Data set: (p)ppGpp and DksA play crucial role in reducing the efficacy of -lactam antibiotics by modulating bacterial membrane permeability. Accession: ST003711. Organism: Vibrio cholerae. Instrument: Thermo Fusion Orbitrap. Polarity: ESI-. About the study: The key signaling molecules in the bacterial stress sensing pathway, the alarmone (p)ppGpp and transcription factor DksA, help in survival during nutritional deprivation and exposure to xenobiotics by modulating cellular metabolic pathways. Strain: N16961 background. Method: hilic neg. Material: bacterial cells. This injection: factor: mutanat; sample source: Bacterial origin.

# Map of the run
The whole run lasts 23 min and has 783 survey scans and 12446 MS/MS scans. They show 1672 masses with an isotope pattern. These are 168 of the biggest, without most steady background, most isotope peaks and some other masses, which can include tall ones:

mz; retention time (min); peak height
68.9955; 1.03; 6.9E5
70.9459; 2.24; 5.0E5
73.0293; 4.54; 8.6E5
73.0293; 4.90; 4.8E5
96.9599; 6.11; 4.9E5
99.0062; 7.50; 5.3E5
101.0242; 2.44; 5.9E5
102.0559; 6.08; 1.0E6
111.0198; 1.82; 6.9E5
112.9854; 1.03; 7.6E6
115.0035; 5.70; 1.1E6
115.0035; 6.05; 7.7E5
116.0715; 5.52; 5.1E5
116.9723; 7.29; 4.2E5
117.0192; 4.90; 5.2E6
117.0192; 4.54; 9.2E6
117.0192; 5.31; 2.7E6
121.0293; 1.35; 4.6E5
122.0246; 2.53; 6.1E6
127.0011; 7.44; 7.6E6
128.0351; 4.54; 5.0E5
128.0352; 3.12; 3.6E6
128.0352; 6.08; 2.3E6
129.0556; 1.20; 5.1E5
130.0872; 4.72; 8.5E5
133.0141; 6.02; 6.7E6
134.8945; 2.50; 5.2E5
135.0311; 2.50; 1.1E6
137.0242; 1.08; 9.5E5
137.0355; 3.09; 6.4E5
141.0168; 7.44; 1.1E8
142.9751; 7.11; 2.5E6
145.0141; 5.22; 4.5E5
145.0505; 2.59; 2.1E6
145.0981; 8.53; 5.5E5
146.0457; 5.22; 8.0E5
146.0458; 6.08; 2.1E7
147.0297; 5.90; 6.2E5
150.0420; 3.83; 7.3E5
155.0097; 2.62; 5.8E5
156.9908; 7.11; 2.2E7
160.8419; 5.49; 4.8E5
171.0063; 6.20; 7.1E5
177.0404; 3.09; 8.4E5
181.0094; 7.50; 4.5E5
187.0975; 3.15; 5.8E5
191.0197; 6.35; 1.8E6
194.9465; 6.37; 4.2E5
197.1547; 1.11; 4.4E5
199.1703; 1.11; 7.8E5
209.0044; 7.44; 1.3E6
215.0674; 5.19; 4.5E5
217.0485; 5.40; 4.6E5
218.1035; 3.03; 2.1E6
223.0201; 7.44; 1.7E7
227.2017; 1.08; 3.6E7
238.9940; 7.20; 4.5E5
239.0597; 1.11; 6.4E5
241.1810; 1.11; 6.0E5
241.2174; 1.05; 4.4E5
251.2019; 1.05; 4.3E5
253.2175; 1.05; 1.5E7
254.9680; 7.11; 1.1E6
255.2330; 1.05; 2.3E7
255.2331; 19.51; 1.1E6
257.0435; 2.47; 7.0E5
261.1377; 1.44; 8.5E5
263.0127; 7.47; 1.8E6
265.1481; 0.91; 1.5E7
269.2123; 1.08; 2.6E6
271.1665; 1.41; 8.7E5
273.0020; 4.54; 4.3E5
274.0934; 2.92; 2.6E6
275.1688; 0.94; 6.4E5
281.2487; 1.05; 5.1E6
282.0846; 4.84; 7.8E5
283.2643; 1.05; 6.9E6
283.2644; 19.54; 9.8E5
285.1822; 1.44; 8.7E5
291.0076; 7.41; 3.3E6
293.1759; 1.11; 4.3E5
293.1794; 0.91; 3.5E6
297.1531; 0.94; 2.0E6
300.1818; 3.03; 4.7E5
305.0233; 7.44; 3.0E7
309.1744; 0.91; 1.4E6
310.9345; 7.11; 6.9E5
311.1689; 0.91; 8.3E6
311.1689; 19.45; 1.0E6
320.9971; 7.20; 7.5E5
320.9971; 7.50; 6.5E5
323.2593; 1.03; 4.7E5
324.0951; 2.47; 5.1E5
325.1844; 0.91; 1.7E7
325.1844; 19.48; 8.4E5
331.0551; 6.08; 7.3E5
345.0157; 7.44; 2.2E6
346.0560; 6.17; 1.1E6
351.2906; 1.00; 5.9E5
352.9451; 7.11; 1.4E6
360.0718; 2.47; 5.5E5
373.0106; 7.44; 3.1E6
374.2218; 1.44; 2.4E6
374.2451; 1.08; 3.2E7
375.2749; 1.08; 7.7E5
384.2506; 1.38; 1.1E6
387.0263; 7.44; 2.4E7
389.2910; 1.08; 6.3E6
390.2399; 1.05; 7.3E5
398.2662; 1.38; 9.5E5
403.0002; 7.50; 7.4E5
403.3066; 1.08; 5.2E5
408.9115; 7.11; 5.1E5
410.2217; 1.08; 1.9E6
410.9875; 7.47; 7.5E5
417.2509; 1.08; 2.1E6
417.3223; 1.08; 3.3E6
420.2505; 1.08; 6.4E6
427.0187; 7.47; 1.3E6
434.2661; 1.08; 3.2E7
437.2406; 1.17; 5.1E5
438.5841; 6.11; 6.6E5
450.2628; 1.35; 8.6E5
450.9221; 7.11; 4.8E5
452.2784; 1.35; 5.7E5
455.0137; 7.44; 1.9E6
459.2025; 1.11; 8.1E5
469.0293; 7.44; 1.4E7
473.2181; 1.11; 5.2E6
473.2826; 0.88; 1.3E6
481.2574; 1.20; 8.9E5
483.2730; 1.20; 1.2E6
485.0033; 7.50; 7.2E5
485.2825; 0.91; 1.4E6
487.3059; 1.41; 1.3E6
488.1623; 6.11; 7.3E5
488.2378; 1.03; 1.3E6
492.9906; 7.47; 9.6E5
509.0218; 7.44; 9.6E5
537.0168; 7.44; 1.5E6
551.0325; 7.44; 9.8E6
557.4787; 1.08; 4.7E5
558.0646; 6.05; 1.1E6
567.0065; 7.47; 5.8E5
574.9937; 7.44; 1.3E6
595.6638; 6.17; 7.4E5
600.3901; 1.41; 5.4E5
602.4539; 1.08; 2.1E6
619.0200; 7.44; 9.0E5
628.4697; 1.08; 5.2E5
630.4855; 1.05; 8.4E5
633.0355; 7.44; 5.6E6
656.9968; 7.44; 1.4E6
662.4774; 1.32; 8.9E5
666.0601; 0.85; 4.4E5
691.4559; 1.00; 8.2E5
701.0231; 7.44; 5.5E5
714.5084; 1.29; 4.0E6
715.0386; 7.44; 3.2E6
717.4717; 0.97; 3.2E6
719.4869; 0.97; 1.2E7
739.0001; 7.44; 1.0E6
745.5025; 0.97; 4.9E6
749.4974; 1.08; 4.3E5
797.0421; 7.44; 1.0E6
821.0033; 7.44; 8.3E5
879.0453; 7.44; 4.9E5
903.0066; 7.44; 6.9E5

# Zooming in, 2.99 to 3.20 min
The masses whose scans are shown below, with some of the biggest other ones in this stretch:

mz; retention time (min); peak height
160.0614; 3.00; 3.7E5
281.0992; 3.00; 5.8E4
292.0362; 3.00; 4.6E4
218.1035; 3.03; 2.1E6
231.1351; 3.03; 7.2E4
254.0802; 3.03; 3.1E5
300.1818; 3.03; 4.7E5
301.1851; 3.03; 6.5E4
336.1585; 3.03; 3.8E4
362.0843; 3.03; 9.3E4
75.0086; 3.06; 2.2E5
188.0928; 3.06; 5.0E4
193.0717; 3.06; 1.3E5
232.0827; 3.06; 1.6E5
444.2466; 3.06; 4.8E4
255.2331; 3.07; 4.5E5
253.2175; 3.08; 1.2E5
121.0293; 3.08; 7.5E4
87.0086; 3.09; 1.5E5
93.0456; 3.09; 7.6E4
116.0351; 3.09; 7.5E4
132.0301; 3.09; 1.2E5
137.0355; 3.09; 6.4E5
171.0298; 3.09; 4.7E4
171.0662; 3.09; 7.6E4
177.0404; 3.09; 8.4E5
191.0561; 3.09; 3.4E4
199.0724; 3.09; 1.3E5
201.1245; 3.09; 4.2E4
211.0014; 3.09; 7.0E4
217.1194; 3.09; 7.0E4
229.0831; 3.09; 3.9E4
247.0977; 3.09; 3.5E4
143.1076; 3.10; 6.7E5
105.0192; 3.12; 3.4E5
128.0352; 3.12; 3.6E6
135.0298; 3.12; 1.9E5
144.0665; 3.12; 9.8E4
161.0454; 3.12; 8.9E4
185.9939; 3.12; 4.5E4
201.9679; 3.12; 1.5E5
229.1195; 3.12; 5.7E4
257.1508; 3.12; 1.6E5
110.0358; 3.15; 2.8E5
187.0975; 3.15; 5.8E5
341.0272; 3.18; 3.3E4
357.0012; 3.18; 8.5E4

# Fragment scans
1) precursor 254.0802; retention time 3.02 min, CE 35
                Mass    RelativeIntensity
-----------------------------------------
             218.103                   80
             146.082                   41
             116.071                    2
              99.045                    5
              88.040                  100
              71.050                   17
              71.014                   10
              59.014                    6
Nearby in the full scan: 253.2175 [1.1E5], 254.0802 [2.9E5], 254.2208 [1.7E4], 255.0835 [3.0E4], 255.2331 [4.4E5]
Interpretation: Best structure, with high confidence: pantothenic acid, CC(C)(CO)C(O)C(=O)NCCC(=O)O (C9H17NO5, [M+Cl]-). Likely class: Organooxygen compounds.
Fragment ions:
59.014: C2H3O2- acetate or sugar cross-ring ion
71.014: C3H3O2-
71.050: C4H7O-
88.040: C3H6NO2-
99.045: C5H7O2-
146.082: C6H12NO3-
218.103: C9H16NO5-
Chance of each structure for C9H17NO5 [M+Cl]-:
pantothenic acid, CC(C)(CO)C(O)C(=O)NCCC(=O)O (0.97)
something else (0.03)

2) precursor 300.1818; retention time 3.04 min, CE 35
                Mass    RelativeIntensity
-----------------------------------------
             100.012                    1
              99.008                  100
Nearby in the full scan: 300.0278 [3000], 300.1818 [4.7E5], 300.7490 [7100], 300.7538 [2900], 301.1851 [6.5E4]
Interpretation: C15H26NO5-; most likely C15H27NO5 as [M-H]-. No structure assigned.
Fragment ions:
99.008: C4H3O3-

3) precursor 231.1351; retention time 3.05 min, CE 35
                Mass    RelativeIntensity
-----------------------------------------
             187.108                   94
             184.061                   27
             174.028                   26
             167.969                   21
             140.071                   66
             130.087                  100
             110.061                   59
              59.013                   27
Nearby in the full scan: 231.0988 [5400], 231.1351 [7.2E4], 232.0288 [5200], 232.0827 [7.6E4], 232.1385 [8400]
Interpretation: Best ion formula, uncertain: C10H19N2O4-. This scan alone may not settle the call.
Fragment ions:
59.013: C2H3O2-
110.061: C6H8NO-
130.087: C6H12NO2-
140.071: C7H10NO2-
187.108: C8H15N2O3-
Chance of each structure for C10H20N2O4 [M-H]-:
Threonylleucine, CC(C)CC(NC(=O)C(N)C(C)O)C(=O)O (0.13)
Thr-Ile, CCC(C)C(NC(=O)C(N)C(C)O)C(=O)O (0.12)
something else (0.75)

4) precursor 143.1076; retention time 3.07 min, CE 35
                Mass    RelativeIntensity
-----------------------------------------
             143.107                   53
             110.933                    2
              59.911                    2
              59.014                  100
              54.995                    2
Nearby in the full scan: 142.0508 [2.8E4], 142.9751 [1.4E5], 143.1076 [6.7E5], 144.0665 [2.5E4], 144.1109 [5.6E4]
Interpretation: C8H15O2-; most likely C8H16O2 as [M-H]-. No structure assigned.
Fragment ions:
59.014: C2H3O2-
143.107: precursor
Chance of each structure for C8H16O2 [M-H]-:
Hexyl acetate, CCCCCCOC(C)=O (0.25)
something else (0.75)

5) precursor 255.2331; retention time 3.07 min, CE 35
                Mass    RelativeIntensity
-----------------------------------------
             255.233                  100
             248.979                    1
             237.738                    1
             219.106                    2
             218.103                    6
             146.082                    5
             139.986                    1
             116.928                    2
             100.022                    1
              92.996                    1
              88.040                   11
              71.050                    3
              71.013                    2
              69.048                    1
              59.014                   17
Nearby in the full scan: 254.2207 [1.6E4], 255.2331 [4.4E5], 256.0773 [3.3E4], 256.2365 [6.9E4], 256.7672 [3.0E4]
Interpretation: C16H31O2-; most likely C16H32O2 as [M-H]-. No structure assigned.

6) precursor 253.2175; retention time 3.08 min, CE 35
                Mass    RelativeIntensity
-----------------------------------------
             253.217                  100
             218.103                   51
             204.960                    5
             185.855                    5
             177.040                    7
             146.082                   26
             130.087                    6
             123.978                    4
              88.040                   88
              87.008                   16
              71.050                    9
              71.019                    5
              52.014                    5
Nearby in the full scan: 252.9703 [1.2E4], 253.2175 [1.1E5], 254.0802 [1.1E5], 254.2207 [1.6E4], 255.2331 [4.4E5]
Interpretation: Ion formula C16H29O2-; adduct and structure open. Some main peaks are unassigned, so the spectrum may be mixed.

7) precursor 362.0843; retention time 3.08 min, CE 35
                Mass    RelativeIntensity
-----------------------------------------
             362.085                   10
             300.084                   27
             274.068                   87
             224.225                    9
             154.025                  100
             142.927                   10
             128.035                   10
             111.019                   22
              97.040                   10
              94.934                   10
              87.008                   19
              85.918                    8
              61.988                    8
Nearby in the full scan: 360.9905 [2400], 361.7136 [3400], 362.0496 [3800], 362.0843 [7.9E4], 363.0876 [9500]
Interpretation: C12H16N3O10-; most likely C12H17N3O10 as [M-H]-. No structure assigned.
Fragment ions:
87.008: C3H3O3-
97.040: C4H5N2O-
111.019: C4H3N2O2-
128.035: C5H6NO3-
154.025: C5H4N3O3-
274.068: C9H12N3O7-
362.085: precursor

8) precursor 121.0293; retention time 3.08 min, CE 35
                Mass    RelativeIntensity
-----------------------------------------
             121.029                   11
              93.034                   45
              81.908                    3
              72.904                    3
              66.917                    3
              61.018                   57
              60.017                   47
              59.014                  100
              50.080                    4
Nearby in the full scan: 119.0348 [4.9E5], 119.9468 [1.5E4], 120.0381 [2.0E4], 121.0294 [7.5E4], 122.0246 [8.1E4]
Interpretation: C7H5O2-; most likely C7H6O2 as [M-H]-. No structure assigned.

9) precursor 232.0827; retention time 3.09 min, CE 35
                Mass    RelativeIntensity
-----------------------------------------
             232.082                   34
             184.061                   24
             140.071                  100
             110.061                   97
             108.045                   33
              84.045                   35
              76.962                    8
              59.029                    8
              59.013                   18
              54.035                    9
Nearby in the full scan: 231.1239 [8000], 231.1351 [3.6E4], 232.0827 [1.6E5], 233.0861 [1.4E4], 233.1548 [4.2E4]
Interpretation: C9H14NO6-; most likely C9H15NO6 as [M-H]-. No structure assigned.
Fragment ions:
54.035: C3H4N-
59.013: C2H3O2-
84.045: C4H6NO-
108.045: C6H6NO-
110.061: C6H8NO-
140.071: C7H10NO2-
184.061: C8H10NO4-
232.082: precursor

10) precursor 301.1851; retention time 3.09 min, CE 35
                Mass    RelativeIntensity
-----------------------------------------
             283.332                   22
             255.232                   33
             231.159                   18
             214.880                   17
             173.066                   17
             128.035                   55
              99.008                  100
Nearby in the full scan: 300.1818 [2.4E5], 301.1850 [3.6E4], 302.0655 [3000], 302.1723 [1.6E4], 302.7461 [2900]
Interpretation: C15H26NO5-; most likely C15H27NO5 as [M-H]-. No structure assigned. The selected precursor is its M+1 isotope peak.

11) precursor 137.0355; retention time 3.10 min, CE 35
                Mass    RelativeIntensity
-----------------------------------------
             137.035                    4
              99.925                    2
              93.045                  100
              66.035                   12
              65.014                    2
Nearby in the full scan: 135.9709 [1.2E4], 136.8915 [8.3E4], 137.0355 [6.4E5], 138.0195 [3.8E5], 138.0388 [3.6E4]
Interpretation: C6H5N2O2-; most likely C6H6N2O2 as [M-H]-. No structure assigned.
Fragment ions:
66.035: C4H4N-
93.045: C5H5N2-
137.035: precursor
Chance of each structure for C6H6N2O2 [M-H]-:
Urocanic acid, O=C(O)C=Cc1cnc[nH]1 (0.26)
something else (0.74)

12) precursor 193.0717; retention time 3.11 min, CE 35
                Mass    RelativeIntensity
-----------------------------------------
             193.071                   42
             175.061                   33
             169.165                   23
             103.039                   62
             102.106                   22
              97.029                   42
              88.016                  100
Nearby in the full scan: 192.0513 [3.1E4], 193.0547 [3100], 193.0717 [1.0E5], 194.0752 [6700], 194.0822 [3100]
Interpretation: Ion formula C7H13O6-; adduct and structure open.
Fragment ions:
97.029: C5H5O2-
103.039: C4H7O3-
175.061: C7H11O5-
193.071: precursor
Chance of each structure for C7H14O6 [M-H]-:
5-(hydroxymethyl)-2-(methoxymethyl)oxolane-2,3,4-triol, COCC1(O)OC(CO)C(O)C1O (0.15)
3-O-Methyl-fructose, COC(C(=O)CO)C(O)C(O)CO (0.03)
something else (0.82)

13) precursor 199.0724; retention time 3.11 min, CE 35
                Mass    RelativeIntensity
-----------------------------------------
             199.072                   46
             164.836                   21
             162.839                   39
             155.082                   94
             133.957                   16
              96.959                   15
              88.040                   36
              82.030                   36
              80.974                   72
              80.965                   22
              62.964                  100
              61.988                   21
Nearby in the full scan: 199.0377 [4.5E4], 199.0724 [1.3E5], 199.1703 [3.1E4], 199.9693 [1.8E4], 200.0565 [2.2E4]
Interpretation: Best ion formula, uncertain: C8H11N2O4-.

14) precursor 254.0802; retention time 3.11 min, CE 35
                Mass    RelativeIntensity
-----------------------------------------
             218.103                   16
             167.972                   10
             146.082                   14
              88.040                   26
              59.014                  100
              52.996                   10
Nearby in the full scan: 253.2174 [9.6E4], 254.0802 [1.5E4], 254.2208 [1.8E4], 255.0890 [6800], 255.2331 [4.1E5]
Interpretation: [M+Cl]- of C9H17NO5; best candidate, uncertain: pantothenic acid, CC(C)(CO)C(O)C(=O)NCCC(=O)O. The spectrum may be mixed.
Fragment ions:
59.014: C2H3O2-
88.040: C3H6NO2-
146.082: C6H12NO3-
218.103: C9H16NO5-
Chance of each structure for C9H17NO5 [M+Cl]-:
pantothenic acid, CC(C)(CO)C(O)C(=O)NCCC(=O)O (0.59)
CC(=O)OCC(C)(C)C(O)C(=O)NCO (in silico) (0.03)
something else (0.38)

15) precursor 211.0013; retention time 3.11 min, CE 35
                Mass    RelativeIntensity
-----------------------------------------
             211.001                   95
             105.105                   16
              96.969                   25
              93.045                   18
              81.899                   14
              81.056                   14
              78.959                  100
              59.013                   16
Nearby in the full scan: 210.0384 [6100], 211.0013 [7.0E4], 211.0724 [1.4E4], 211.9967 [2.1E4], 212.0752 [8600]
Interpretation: C5H8O7P-; most likely C5H9O7P as [M-H]-. No structure assigned.
Fragment ions:
59.013: C2H3O2-
78.959: O3P-
96.969: H2O4P-
211.001: precursor
Chance of each structure for C5H9O7P [M-H]-:
O=P1(O)OC2OCC(O)C(O)C2O1 (0.15)
O=P1(O)OC2OC(CO)C(O)C2O1 (0.14)
something else (0.71)

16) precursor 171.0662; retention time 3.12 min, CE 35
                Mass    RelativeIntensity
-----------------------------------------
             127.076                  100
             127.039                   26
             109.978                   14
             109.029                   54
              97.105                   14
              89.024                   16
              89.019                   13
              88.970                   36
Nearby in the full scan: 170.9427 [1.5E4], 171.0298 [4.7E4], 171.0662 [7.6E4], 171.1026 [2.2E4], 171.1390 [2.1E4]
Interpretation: Ion formula C8H11O4-; adduct and structure open.
Fragment ions:
89.024: C3H5O3-
109.029: C6H5O2-
127.039: C6H7O3-
127.076: C7H11O2-

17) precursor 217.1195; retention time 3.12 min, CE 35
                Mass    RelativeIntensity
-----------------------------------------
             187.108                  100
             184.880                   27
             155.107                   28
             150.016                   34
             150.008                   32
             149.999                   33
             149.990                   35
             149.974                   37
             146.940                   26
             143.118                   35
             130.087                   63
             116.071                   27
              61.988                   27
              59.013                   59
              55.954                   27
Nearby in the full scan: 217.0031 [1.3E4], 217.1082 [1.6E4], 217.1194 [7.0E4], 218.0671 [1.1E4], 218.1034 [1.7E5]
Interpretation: Ion formula C9H17N2O4-; adduct and structure open.
Fragment ions:
59.013: C2H3O2-
116.071: C5H10NO2-
130.087: C6H12NO2-
143.118: C7H15N2O-
187.108: C8H15N2O3-

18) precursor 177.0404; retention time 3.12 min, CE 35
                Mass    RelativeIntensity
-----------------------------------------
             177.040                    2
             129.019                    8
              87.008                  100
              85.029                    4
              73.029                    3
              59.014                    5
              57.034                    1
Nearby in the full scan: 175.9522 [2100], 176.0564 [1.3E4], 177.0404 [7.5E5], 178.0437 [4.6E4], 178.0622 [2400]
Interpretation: [M-H]- of 2-keto-3-deoxy-d-gluconic acid (C6H10O6); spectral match. O=C(O)C(=O)CC(O)C(O)CO. Class: Keto acids and derivatives.
Fragment ions:
57.034: C3H5O-
59.014: C2H3O2- acetate or sugar cross-ring ion
73.029: C3H5O2-
85.029: C4H5O2-
87.008: C3H3O3-
129.019: C5H5O4-
177.040: precursor

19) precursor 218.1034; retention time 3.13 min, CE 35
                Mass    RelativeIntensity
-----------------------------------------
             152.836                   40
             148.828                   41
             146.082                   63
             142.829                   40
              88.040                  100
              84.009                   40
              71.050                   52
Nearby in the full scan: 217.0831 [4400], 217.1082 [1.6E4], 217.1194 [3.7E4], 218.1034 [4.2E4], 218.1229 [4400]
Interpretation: Comes out with scan 1, and together they fit one molecule, C9H17NO5, as [M+Cl]- there and [M-H]- here. [M-H]- of C9H17NO5, probably pantothenic acid, CC(C)(CO)C(O)C(=O)NCCC(=O)O.
Fragment ions:
71.050: C4H7O-
84.009: C3H2NO2-
88.040: C3H6NO2-
146.082: C6H12NO3-
Chance of each structure for C9H17NO5 [M-H]-:
pantothenic acid, CC(C)(CO)C(O)C(=O)NCCC(=O)O (0.71)
CC(C)(CO)C(O)C(=O)OCCC(N)=O (0.06)
something else (0.23)

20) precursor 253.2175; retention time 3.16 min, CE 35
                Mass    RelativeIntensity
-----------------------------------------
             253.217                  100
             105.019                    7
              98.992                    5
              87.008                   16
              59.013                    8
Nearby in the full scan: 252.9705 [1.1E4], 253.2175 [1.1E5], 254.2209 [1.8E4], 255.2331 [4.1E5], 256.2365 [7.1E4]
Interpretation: Best ion formula, uncertain: C16H29O2-. This scan alone may not settle the call.

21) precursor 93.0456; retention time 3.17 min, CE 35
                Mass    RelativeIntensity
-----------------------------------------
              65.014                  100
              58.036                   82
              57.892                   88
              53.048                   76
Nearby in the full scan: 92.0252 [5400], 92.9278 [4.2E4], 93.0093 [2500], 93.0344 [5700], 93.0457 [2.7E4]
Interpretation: Comes out with scan 11, whose fragments include this mass, so it may be a piece formed before the scan. Without that clue: Ion formula C5H5N2-; adduct and structure open. Possibly formed in the source. Some main peaks are unassigned, so the spectrum may be mixed. The spectrum may be mixed.

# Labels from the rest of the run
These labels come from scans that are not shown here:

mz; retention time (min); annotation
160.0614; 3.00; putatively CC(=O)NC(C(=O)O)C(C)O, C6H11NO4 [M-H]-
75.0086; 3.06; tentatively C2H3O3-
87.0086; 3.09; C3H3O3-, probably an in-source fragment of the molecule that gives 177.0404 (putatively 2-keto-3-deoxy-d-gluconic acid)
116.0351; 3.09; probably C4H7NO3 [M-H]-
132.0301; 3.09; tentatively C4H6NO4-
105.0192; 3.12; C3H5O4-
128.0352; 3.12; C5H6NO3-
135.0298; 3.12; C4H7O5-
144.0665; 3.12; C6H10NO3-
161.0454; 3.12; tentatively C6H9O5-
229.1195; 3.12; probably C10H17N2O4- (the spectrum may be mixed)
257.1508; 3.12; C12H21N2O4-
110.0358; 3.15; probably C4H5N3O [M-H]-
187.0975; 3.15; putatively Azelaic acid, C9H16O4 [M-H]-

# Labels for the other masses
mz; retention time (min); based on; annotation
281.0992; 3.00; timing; probably [M+NO3]- of the molecule that gives 218.1035 (likely pantothenic acid)
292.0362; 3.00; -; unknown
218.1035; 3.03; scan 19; likely pantothenic acid, C9H17NO5 [M-H]-
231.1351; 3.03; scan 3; tentatively C10H19N2O4-
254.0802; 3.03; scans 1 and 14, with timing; probably [M+Cl]- of the molecule that gives 218.1035 (likely pantothenic acid)
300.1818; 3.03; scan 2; probably C15H27NO5 [M-H]-
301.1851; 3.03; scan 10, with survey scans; probably an isotope peak of 300.1818
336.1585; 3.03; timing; probably [M+Cl]- of the molecule that gives 300.1818 (C15H27NO5)
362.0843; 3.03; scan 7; probably C12H17N3O10 [M-H]-
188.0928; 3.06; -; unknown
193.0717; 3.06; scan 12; C7H13O6-
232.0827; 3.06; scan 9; probably C9H15NO6 [M-H]-
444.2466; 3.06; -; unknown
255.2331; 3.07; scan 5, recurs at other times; probably C16H32O2 [M-H]- (perhaps background, or a peak's tail)
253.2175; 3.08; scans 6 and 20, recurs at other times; probably C16H29O2- (the spectrum may be mixed) (perhaps background, or a peak's tail)
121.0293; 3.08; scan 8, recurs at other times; probably C7H6O2 [M-H]- (perhaps background, or a peak's tail)
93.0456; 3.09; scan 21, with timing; C5H5N2-, probably an in-source fragment of the molecule that gives 137.0355 (C6H6N2O2)
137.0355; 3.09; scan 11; probably C6H6N2O2 [M-H]-
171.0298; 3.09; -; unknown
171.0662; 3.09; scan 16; C8H11O4-
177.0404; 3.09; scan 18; putatively 2-keto-3-deoxy-d-gluconic acid, C6H10O6 [M-H]-
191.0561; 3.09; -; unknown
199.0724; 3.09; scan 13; tentatively C8H11N2O4-
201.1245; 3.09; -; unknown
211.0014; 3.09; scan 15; probably C5H9O7P [M-H]-
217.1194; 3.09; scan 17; C9H17N2O4-
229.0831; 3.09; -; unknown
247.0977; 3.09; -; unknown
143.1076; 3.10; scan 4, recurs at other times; probably C8H16O2 [M-H]- (perhaps background, or a peak's tail)
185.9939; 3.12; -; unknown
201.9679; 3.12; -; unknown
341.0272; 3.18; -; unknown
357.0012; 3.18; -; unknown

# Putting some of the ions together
- At 3.03 min, 3 masses probably come from one molecule, likely pantothenic acid (C9H17NO5): 218.1035 [M-H]-, 254.0802 [M+Cl]- and 281.0992 [M+NO3]-.
- At 3.03 min, 2 masses probably come from one molecule, C15H27NO5: 300.1818 [M-H]- and 336.1585 [M+Cl]-.
- At 3.09 min, 2 masses probably come from one molecule, putatively 2-keto-3-deoxy-d-gluconic acid (C6H10O6): 177.0404 [M-H]- and 87.0086 fragment.
- At 3.09 min, 2 masses probably come from one molecule, C6H6N2O2: 137.0355 [M-H]- and 93.0456 fragment.